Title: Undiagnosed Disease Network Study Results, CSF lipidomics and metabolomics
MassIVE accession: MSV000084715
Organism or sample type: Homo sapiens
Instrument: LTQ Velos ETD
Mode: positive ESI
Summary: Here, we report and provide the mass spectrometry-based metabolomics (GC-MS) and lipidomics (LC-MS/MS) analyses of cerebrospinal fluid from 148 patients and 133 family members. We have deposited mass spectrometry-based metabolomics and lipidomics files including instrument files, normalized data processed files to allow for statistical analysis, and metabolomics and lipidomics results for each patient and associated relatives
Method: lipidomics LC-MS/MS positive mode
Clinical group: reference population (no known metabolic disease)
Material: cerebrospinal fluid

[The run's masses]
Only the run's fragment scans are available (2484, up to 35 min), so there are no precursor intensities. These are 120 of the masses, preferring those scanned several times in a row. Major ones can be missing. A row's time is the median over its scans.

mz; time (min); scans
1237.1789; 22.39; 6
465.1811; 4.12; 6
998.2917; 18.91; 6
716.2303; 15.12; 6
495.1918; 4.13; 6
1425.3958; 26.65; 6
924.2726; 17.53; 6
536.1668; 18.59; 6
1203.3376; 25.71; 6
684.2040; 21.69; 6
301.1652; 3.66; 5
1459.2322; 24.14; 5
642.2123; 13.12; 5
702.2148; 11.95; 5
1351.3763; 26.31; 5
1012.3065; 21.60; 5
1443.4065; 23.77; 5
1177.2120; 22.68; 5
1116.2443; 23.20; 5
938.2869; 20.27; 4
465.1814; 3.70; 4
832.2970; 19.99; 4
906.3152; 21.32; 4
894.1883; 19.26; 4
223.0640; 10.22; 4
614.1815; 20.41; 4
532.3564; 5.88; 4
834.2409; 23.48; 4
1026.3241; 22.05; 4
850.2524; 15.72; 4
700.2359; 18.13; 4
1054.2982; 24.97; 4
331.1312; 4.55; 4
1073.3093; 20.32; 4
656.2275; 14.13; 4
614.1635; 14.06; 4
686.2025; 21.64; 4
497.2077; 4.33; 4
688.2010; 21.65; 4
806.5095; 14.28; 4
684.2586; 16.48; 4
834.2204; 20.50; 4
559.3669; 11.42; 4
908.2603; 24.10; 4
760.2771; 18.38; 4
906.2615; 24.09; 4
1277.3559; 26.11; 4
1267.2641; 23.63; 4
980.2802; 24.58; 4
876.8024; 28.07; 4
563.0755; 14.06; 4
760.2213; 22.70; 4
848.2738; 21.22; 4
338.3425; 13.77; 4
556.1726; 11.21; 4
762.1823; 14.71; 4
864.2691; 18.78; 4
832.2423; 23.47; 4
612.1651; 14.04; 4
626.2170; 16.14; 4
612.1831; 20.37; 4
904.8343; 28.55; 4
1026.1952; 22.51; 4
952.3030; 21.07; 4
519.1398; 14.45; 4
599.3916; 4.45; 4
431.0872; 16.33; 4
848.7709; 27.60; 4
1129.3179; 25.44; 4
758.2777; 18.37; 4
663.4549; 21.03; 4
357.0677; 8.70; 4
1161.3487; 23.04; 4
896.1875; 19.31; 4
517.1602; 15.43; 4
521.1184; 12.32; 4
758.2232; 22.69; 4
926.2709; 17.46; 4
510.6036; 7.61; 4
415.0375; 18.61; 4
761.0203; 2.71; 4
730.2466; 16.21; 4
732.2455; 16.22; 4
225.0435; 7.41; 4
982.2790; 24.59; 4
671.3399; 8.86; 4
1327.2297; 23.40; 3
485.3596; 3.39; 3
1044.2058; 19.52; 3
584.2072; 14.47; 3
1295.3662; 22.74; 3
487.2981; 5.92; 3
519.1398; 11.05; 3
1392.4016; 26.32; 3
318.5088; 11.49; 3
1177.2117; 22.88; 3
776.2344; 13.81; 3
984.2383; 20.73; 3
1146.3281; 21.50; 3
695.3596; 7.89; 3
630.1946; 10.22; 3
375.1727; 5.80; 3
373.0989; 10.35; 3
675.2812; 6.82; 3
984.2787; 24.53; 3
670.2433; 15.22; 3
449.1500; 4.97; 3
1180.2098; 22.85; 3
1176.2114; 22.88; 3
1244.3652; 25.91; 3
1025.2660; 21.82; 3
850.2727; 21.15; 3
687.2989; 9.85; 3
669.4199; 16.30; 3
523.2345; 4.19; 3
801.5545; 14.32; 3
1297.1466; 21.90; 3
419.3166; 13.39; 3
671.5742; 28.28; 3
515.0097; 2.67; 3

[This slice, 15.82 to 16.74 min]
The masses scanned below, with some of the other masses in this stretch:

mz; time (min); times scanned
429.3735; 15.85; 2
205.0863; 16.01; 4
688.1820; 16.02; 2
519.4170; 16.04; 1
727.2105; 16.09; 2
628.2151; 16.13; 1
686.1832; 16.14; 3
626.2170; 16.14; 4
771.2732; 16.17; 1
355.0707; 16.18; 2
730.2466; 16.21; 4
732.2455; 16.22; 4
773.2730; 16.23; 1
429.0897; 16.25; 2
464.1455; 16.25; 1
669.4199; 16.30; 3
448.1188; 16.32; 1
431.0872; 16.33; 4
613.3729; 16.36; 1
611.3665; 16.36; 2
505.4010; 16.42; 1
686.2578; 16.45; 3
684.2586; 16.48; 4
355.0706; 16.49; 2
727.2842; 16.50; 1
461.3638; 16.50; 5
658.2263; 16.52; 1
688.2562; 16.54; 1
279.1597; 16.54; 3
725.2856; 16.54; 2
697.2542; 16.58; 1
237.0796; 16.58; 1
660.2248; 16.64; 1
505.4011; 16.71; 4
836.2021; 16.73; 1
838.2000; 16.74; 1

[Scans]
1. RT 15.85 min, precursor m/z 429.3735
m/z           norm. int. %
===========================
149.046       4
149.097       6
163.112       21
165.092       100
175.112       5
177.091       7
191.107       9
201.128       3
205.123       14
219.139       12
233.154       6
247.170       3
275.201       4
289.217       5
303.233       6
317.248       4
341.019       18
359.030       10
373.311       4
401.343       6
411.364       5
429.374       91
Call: Ion formula C29H49O2+; adduct and structure open.
Peak formulas, by exact mass: 429.374: C29H49O2+ precursor | 411.364: C29H47O+ (H2O lost) | 401.343: C27H45O2+ (C2H4 lost) | 303.233: C20H31O2+ (C9H18 lost) | 289.217: C19H29O2+ (C10H20 lost) | 275.201: C18H27O2+ (C11H22 lost) | 233.154: C15H21O2+ (C14H28 lost) | 219.139: C14H19O2+ | 205.123: C13H17O2+ | 191.107: C12H15O2+ | 177.091: C11H13O2+ | 175.112: C12H15O+ | 165.092: C10H13O2+ | 163.112: C11H15O+ | 149.097: C10H13O+

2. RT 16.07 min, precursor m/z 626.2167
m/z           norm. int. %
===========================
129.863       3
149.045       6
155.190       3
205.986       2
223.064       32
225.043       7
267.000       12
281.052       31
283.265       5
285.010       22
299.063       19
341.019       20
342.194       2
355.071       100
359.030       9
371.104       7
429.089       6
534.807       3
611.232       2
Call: Low-mass fragments fit 149.045 C5H9O5+. Formula: undetermined. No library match. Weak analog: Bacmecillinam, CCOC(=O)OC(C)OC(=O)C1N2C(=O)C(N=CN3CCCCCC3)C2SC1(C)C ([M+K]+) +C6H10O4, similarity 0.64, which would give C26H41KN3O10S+.

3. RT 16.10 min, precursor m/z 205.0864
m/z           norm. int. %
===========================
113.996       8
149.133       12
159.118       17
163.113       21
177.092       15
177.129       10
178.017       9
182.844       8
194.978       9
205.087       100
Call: Ion formula probably C12H13O3+. This scan alone may not settle the call.

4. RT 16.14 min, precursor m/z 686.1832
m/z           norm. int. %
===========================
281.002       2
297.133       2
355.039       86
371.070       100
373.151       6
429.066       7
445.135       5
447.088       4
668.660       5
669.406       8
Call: Reads as siloxane background ion. This scan alone may not settle the call.

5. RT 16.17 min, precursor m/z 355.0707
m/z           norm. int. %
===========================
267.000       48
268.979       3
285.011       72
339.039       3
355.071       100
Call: Reads as siloxane background ion.

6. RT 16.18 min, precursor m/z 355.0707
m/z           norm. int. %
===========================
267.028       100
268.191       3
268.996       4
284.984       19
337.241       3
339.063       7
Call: Reads as siloxane background ion. This scan alone may not settle the call.

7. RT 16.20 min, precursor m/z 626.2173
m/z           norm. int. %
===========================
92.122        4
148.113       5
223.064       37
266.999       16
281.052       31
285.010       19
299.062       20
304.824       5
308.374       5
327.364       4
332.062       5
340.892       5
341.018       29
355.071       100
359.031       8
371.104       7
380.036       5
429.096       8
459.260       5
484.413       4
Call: Formula: undetermined. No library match. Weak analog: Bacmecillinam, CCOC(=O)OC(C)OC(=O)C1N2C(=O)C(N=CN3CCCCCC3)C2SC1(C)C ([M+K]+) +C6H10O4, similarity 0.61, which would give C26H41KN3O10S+.

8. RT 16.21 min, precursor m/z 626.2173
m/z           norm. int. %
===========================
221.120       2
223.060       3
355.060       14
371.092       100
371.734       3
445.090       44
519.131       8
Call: Reads as siloxane background ion. This scan alone may not settle the call.

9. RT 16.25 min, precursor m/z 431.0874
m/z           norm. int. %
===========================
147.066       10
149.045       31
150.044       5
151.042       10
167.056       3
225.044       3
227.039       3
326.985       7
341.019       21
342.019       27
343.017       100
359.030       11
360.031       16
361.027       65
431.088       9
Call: Reads as metal adduct ion.

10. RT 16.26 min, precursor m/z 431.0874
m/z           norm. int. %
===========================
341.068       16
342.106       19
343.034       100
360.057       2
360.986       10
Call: Candidate ion formulas, none certain: C15H19N4O9S+, score 0.20. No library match.

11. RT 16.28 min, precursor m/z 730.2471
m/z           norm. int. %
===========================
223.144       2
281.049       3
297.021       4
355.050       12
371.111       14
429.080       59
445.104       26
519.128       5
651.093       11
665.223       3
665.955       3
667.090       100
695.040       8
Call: Reads as siloxane background ion. This scan alone may not settle the call.

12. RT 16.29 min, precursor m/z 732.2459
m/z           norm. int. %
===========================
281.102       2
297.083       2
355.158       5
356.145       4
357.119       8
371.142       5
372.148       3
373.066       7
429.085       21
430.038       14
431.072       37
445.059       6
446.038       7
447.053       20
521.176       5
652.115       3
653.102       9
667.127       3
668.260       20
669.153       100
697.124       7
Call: Reads as siloxane background ion. This scan alone may not settle the call.

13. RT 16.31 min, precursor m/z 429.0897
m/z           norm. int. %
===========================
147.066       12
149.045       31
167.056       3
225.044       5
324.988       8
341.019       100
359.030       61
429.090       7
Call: Reads as siloxane background ion.

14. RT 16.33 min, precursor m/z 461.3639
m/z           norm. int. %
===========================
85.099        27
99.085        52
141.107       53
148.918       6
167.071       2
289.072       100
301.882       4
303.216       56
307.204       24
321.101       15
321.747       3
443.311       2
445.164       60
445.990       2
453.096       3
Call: Ion formula probably C29H49O4+. This scan alone may not settle the call. Some main peaks are unassigned, so the spectrum may be mixed.

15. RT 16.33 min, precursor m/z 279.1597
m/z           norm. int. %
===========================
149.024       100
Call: Ion C16H23O4+, likely [M+H]+ of C16H22O4; structure open.
Chance of each structure for C16H22O4 [M+H]+: 27% Dibutyl phthalate, CCCCOC(=O)c1ccccc1C(=O)OCCCC | 7% Diisobutyl phthalate, CC(C)COC(=O)c1ccccc1C(=O)OCC(C)C | 6% Octyl hydrogen phthalate, CCCCCCCCOC(=O)c1ccccc1C(=O)O | 60% not listed
Peak formulas, by exact mass: 149.024: C8H5O3+ (C8H18O lost)

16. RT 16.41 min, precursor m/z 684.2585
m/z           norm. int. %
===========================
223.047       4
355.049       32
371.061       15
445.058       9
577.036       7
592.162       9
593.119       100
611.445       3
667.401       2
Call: Reads as siloxane background ion. This scan alone may not settle the call.

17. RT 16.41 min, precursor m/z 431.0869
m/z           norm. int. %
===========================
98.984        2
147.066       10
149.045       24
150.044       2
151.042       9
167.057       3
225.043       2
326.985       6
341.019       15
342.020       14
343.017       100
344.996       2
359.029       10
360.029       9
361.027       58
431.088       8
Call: Reads as metal adduct ion.

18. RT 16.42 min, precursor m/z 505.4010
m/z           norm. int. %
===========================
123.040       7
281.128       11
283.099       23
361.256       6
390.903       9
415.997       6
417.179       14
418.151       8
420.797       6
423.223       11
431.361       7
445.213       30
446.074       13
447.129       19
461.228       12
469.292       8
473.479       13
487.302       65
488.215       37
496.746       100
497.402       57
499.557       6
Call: Ion formula probably C30H53N2O4+. This scan alone may not settle the call. Some main peaks are unassigned, so the spectrum may be mixed.

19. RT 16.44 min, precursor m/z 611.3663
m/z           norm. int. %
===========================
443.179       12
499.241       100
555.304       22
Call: Ion formula probably C40H52O3P+.
Chance of each structure for C40H51O3P [M+H]+: 10% CC(C)(C)c1ccc(OP(Oc2ccc(-c3ccccc3)cc2)Oc2ccc(C(C)(C)C)cc2C(C)(C)C)c(C(C)(C)C)c1 (in silico) | 90% not listed
Peak formulas, by exact mass: 555.304: C36H44O3P+ (C4H8 lost) | 499.241: C32H36O3P+ (C8H16 lost) | 443.179: C28H28O3P+ (C12H24 lost)

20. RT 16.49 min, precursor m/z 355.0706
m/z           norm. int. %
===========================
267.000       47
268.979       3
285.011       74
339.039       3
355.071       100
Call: Reads as siloxane background ion.

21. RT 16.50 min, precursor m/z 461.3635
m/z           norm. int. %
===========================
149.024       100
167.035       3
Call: Ion formula probably C29H49O4+. Likely class: Benzene and substituted derivatives.
Peak formulas, by exact mass: 149.024: C8H5O3+

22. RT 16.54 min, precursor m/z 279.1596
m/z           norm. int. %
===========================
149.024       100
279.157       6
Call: Ion C16H23O4+, likely [M+H]+ of C16H22O4; structure open.
Peak formulas, by exact mass: 279.157: C16H23O4+ precursor | 149.024: C8H5O3+ (C8H18O lost)

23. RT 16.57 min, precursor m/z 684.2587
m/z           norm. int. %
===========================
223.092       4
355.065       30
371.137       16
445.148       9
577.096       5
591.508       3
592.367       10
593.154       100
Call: Reads as siloxane background ion. This scan alone may not settle the call.

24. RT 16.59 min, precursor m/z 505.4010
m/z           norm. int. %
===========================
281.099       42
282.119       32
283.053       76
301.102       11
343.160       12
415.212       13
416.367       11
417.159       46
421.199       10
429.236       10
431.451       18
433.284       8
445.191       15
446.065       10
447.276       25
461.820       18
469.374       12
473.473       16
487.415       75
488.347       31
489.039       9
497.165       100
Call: Ion formula probably C30H53N2O4+. This scan alone may not settle the call. Some main peaks are unassigned, so the spectrum may be mixed.

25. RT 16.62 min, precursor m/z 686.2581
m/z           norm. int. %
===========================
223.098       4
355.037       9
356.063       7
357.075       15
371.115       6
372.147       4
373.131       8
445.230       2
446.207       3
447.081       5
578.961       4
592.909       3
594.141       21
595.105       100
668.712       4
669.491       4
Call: Reads as siloxane background ion. This scan alone may not settle the call.

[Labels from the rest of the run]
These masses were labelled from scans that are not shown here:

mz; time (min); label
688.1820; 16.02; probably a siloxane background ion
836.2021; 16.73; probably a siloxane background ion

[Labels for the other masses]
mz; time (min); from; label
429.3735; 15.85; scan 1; C29H49O2+
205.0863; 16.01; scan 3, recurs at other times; tentatively C12H13O3+ (perhaps background, or a peak's tail)
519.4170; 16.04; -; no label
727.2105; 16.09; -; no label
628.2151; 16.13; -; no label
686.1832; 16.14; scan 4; probably a siloxane background ion
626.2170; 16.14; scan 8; probably a siloxane background ion
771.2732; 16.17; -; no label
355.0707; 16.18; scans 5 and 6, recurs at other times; probably a siloxane background ion (perhaps background, or a peak's tail)
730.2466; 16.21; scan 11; probably a siloxane background ion
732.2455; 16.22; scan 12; probably a siloxane background ion
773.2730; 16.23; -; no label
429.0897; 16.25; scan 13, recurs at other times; probably a siloxane background ion (perhaps background, or a peak's tail)
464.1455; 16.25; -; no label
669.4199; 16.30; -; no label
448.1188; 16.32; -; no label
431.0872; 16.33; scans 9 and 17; probably a metal adduct ion
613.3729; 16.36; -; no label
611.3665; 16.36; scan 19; tentatively C40H52O3P+
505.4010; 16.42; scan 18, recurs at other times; tentatively C30H53N2O4+ (the spectrum may be mixed) (perhaps background, or a peak's tail)
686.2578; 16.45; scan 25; probably a siloxane background ion
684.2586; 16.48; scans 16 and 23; probably a siloxane background ion
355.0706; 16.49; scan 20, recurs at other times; probably a siloxane background ion (perhaps background, or a peak's tail)
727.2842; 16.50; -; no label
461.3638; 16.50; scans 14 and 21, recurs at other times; tentatively C29H49O4+ (the spectrum may be mixed) (perhaps background, or a peak's tail)
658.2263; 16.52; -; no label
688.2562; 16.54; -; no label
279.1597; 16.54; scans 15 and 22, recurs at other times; probably C16H22O4 [M+H]+ (perhaps background, or a peak's tail)
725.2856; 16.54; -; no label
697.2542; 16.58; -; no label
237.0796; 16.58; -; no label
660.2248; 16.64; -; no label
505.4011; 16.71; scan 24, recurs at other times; tentatively C30H53N2O4+ (the spectrum may be mixed) (perhaps background, or a peak's tail)
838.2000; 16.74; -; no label